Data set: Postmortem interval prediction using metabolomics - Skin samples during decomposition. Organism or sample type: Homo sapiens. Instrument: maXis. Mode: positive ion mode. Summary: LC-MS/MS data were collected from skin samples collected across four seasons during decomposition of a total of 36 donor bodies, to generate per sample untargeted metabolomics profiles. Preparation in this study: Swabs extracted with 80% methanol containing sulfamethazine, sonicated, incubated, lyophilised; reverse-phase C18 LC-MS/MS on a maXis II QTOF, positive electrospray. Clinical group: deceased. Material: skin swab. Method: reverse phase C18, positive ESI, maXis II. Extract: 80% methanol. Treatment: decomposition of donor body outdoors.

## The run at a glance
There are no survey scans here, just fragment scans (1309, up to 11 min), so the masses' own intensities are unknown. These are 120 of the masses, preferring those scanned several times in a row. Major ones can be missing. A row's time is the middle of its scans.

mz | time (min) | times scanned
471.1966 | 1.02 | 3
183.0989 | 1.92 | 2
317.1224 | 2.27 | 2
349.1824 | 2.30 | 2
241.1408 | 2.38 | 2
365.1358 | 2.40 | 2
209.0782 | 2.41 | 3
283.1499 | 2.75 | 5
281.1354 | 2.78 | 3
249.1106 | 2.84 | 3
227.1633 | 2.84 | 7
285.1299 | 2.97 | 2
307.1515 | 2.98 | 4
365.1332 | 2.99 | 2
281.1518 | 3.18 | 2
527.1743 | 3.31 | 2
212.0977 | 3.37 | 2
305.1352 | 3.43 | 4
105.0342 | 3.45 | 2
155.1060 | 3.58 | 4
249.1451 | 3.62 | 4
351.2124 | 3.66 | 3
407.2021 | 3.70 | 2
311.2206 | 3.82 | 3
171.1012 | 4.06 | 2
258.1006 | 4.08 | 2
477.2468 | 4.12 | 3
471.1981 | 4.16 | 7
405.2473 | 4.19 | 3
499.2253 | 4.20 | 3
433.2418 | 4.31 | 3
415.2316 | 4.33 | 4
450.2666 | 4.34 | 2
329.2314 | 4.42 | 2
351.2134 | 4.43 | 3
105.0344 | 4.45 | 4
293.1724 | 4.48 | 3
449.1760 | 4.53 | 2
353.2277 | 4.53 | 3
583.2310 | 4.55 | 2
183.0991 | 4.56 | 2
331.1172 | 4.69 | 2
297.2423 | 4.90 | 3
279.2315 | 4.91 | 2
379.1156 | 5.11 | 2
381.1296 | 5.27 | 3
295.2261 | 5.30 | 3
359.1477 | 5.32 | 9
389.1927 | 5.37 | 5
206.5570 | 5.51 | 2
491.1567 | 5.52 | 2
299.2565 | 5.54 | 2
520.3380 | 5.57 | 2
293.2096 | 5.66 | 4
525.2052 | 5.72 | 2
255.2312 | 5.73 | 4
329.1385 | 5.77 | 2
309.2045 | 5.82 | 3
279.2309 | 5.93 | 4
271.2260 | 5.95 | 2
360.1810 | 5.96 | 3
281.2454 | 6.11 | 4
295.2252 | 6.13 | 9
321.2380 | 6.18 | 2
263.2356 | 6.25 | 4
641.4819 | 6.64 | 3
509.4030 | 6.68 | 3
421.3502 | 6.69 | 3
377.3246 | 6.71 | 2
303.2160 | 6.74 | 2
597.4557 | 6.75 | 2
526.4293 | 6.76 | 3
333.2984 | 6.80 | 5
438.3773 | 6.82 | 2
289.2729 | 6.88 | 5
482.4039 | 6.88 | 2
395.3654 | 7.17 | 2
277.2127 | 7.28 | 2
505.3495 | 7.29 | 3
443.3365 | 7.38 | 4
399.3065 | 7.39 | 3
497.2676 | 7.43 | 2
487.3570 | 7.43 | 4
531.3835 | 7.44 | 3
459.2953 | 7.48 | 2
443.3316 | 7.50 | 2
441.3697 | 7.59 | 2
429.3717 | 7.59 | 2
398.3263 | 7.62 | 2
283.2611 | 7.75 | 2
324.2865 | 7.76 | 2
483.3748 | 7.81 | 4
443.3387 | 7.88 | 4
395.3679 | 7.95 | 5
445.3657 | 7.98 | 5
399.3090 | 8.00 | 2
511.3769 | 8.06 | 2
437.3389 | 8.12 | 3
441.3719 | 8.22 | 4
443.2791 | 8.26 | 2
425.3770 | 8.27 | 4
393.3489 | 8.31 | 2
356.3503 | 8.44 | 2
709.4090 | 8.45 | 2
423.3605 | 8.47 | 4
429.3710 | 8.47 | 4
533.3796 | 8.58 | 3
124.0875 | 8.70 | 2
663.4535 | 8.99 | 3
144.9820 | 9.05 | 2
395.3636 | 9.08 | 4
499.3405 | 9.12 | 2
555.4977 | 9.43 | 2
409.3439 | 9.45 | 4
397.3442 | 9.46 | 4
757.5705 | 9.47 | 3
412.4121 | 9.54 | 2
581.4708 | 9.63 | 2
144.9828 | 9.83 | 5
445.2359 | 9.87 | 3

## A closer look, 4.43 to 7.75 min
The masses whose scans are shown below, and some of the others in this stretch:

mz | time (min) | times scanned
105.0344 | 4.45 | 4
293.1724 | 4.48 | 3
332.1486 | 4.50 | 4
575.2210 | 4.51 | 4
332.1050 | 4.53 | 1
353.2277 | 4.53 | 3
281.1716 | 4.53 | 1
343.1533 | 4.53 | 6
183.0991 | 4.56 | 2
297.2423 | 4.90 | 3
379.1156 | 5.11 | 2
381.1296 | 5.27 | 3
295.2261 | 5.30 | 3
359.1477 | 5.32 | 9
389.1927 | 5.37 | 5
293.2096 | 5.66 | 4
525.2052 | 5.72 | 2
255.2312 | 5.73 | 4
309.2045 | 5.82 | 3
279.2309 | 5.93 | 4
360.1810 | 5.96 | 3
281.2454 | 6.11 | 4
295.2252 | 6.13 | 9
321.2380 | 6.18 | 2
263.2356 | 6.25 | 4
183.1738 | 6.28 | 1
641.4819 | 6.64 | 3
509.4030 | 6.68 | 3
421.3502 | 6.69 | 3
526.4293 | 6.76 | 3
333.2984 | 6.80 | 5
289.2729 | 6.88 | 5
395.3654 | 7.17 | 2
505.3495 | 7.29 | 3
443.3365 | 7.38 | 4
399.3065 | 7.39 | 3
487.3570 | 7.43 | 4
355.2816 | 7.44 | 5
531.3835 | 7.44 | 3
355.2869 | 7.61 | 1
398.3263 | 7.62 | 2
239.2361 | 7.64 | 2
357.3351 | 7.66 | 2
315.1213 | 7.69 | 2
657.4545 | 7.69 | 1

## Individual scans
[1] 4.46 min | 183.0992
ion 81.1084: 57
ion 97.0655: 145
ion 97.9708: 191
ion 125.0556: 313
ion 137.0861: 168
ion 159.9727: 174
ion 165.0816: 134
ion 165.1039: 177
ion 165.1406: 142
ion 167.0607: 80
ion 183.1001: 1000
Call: Ion formula probably C10H15O3+. A better scan would help confirm this.

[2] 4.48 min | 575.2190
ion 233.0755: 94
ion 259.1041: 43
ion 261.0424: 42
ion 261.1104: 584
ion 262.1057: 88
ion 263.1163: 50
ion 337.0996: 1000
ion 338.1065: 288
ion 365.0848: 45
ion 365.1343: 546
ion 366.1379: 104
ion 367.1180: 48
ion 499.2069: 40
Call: Ion C31H36NaO9+, likely [M+Na]+ of C31H36O9; structure open. Some main peaks are unassigned, so the spectrum may be mixed.

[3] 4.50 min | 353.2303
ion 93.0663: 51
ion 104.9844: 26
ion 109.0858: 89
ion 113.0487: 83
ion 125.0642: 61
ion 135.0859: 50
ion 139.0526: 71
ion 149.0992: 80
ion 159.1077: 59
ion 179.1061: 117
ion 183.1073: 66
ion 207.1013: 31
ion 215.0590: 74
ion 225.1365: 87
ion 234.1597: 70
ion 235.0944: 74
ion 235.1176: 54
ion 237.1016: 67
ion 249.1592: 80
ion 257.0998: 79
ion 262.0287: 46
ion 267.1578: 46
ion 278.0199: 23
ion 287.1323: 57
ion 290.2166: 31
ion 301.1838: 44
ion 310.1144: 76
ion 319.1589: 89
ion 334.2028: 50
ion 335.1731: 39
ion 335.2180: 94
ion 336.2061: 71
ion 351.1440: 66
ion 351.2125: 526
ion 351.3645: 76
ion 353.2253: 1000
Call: Precursor loses NH3 to 336.2061. Formula candidates: C15H33N2O7+ 0.10. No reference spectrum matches.

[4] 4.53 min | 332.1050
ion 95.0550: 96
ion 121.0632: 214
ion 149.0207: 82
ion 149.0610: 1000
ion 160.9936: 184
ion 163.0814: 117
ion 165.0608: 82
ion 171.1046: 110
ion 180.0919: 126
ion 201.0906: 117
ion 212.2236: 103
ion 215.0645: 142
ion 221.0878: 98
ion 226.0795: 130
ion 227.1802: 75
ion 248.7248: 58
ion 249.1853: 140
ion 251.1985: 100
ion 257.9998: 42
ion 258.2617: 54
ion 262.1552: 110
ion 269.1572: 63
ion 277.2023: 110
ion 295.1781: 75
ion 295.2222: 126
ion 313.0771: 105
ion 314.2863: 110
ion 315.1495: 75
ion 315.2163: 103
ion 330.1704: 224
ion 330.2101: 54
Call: Ion formula probably C12H24NNaO4PS+. Another ion of the same compound would help confirm this.

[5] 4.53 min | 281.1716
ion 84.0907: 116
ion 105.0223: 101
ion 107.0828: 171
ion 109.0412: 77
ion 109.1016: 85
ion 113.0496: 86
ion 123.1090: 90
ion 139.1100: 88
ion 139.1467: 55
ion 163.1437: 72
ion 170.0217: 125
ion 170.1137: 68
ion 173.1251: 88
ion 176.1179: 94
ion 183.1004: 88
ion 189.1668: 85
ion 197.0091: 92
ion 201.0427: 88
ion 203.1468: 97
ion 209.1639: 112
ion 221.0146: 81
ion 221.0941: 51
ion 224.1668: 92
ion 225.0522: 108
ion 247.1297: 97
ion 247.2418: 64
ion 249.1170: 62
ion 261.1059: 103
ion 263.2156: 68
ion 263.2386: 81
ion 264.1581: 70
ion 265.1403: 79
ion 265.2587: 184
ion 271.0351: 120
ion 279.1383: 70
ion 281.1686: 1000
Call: By mass alone: 139.1467 C10H19+, 109.1016 C8H13+. Formula: undetermined. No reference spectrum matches.

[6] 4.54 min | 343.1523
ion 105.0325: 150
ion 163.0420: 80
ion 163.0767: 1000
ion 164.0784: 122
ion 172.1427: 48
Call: Likely Di(propylene glycol) dibenzoate, CC(COCC(C)OC(=O)c1ccccc1)OC(=O)c1ccccc1 (C20H22O5, [M+H]+). A better scan would help confirm this.
Chance of each structure for C20H22O5 [M+H]+:
0.72 Di(propylene glycol) dibenzoate, CC(COCC(C)OC(=O)c1ccccc1)OC(=O)c1ccccc1
0.05 2-(2-benzoyloxypropoxy)propyl benzoate, CC(COC(=O)c1ccccc1)OCC(C)OC(=O)c1ccccc1
0.23 other
Peaks:
105.0325 C7H5O+ benzoyl
163.0767 C10H11O2+

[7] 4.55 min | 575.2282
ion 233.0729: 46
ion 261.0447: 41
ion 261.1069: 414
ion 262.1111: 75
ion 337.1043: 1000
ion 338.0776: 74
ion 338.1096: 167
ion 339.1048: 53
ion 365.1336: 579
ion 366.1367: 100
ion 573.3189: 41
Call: Ion C31H36NaO9+, likely [M+Na]+ of C31H36O9; structure open.
Peaks:
365.1336 C20H22NaO5+

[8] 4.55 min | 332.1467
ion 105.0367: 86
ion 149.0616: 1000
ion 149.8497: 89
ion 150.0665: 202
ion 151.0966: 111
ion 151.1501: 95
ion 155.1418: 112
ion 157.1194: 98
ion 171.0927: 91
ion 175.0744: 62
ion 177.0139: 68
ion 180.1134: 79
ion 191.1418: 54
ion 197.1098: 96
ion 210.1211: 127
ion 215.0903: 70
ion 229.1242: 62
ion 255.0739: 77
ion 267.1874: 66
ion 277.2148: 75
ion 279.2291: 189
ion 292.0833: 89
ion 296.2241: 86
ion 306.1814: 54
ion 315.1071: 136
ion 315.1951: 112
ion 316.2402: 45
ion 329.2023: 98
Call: Likely Diethylene glycol dibenzoate, O=C(OCCOCCOC(=O)c1ccccc1)c1ccccc1 (C18H18O5, [M+NH4]+). A better scan would help confirm this.
Chance of each structure for C18H18O5 [M+NH4]+:
0.85 Diethylene glycol dibenzoate, O=C(OCCOCCOC(=O)c1ccccc1)c1ccccc1
0.15 other
Peaks:
149.0616 C9H9O2+
151.0966 C6H15O4+
175.0744 C11H11O2+
191.1418 C13H19O+
215.0903 C10H15O5+
229.1242 C15H17O2+

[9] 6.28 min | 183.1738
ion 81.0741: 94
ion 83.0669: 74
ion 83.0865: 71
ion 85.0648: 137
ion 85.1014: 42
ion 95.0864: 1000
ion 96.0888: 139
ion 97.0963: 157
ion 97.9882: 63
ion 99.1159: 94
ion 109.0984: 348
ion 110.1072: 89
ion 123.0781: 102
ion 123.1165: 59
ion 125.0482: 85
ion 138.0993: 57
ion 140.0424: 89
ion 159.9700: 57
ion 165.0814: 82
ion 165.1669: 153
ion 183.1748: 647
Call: Ion C12H23O+, likely [M+H]+ of C12H22O; structure open.
Chance of each structure for C12H22O [M+H]+:
0.38 Geosmin, CC1CCCC2(C)CCCCC12O
0.06 CC1CCC(CO)C2CCCCC12
0.06 5-methylspiro[5.5]undecan-3-ol, CC1CC(O)CCC12CCCCC2
0.50 other
Peaks:
83.0865 C6H11+
85.0648 C5H9O+ loss of C7H14
85.1014 C6H13+ loss of C6H10O
95.0864 C7H11+ loss of C5H12O
99.1159 C7H15+ loss of C5H8O
123.1165 C9H15+ loss of C3H8O
183.1748 C12H23O+ precursor

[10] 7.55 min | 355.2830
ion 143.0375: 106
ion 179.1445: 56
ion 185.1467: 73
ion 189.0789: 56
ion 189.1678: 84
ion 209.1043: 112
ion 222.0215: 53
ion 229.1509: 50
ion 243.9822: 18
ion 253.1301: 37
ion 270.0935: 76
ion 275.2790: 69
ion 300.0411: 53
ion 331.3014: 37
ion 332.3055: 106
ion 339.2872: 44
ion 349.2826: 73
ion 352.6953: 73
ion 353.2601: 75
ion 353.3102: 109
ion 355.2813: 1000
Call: Ion formula probably C21H39O4+. A better scan would help confirm this.

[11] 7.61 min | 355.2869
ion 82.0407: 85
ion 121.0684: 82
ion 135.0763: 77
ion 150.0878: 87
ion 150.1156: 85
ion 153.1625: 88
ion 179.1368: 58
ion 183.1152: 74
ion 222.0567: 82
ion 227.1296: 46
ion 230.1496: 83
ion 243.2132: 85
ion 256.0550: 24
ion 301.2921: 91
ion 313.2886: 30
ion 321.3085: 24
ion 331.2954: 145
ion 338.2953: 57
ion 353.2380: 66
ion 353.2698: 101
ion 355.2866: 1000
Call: Ion formula probably C21H39O4+. A better scan would help confirm this.

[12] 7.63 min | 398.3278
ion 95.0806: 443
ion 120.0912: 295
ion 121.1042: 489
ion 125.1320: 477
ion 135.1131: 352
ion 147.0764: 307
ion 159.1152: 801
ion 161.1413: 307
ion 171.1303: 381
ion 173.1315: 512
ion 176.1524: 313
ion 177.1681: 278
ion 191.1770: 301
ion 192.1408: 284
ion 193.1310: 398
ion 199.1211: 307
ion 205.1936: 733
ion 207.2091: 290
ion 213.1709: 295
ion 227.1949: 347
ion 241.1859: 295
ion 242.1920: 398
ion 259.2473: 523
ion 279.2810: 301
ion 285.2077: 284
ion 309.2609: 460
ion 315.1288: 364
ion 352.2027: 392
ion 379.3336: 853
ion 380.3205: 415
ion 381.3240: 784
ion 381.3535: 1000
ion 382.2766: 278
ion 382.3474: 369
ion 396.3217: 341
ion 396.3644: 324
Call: Ion formula probably C23H44NO4+. A better scan would help confirm this. Some main peaks are unassigned, so the spectrum may be mixed.

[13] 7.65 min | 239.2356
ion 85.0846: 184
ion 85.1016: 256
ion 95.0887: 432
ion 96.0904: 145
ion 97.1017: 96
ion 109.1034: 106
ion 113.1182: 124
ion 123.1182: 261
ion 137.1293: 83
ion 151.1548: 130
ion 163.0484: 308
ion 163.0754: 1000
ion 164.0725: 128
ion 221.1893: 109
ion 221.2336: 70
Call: Ion formula C16H31O+; adduct and structure open. A better scan would help confirm this. Some main peaks are unassigned, so the spectrum may be mixed.

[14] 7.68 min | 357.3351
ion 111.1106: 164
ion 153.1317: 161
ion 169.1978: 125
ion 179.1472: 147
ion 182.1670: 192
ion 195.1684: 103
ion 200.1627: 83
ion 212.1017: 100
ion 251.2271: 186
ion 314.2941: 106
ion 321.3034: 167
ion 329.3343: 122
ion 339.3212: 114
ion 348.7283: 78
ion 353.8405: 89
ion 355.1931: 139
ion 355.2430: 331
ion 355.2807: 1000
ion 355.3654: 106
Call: Ion formula probably C22H45O3+. A better scan would help confirm this. Some main peaks are unassigned, so the spectrum may be mixed.

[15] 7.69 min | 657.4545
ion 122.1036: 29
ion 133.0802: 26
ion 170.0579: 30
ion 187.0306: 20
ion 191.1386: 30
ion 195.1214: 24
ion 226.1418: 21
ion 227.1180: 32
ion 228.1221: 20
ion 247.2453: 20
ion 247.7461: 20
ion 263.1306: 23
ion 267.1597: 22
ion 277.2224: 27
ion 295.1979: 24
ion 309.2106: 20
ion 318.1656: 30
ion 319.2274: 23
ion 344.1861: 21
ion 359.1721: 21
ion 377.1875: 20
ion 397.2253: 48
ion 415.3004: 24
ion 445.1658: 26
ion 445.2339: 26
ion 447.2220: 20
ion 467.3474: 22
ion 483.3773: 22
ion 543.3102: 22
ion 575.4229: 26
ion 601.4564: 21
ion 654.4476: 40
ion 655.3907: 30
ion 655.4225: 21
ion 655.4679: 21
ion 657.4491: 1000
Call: Ion formula C34H66NaO10+; adduct and structure open. Another ion of the same compound would help confirm this.

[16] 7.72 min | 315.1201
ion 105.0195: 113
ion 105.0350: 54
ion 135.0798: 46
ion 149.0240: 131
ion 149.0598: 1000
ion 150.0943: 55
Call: Likely Diethylene glycol dibenzoate, O=C(OCCOCCOC(=O)c1ccccc1)c1ccccc1 (C18H18O5, [M+H]+). A better scan would help confirm this.
Chance of each structure for C18H18O5 [M+H]+:
0.81 Diethylene glycol dibenzoate, O=C(OCCOCCOC(=O)c1ccccc1)c1ccccc1
0.19 other
Peaks:
105.0195 C3H5O4+
105.0350 C7H5O+ benzoyl
135.0798 C9H11O+
149.0240 C8H5O3+
149.0598 C9H9O2+

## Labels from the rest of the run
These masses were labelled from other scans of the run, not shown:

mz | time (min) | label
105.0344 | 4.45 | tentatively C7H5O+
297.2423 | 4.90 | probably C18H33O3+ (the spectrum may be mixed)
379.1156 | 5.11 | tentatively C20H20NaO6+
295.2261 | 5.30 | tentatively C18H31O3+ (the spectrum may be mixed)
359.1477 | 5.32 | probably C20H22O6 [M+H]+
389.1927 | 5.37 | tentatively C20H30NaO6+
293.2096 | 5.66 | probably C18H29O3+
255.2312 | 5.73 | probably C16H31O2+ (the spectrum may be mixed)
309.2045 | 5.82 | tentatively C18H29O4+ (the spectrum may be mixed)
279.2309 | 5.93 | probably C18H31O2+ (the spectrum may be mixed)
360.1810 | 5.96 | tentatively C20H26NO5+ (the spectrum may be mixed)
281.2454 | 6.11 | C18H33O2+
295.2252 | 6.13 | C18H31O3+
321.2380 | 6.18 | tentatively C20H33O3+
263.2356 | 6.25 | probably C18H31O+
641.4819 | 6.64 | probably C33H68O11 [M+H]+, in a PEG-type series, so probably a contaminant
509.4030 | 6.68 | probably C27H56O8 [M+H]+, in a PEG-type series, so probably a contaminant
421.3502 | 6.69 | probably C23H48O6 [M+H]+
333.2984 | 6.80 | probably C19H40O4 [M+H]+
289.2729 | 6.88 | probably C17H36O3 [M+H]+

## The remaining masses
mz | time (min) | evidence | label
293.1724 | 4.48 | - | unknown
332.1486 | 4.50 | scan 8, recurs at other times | likely Diethylene glycol dibenzoate, C18H18O5 [M+NH4]+, usually a lab contaminant (perhaps background, or a peak's tail)
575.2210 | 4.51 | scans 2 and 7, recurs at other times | probably C31H36O9 [M+Na]+ (the spectrum may be mixed) (perhaps background, or a peak's tail)
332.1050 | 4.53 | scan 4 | tentatively C12H24NNaO4PS+
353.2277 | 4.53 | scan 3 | unknown
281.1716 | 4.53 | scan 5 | unknown
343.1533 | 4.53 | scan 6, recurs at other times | likely Di(propylene glycol) dibenzoate, C20H22O5 [M+H]+, usually a lab contaminant (perhaps background, or a peak's tail)
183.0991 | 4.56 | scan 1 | tentatively C10H15O3+
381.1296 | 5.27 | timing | probably [M+Na]+ of the molecule that gives 359.1477 (C20H22O6)
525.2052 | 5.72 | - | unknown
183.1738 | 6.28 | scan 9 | probably C12H22O [M+H]+
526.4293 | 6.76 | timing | probably [M+NH4]+ of the molecule that gives 509.4030 (C27H56O8), in a PEG-type series, so probably a contaminant
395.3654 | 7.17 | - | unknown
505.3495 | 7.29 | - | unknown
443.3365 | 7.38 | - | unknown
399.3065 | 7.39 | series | likely an ethoxylated polymer, in a series with steps of C2H4O
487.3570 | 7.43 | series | likely an ethoxylated polymer, in a series with steps of C2H4O
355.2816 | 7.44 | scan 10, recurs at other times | tentatively C21H39O4+ (perhaps background, or a peak's tail)
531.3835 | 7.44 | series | likely an ethoxylated polymer, in a series with steps of C2H4O
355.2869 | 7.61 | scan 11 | tentatively C21H39O4+
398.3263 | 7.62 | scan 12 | tentatively C23H44NO4+ (the spectrum may be mixed)
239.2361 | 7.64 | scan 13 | probably C16H31O+ (the spectrum may be mixed)
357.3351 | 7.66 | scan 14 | tentatively C22H45O3+ (the spectrum may be mixed)
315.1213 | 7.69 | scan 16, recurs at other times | likely Diethylene glycol dibenzoate, C18H18O5 [M+H]+, usually a lab contaminant (perhaps background, or a peak's tail)
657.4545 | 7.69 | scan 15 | probably C34H66NaO10+

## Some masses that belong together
- At 5.32 min, 2 masses probably come from one molecule, C20H22O6: 359.1477 [M+H]+ and 381.1296 [M+Na]+.
- At 6.68 min, 2 masses probably come from one molecule, C27H56O8, in a PEG-type series, so probably a contaminant: 509.4030 [M+H]+ and 526.4293 [M+NH4]+.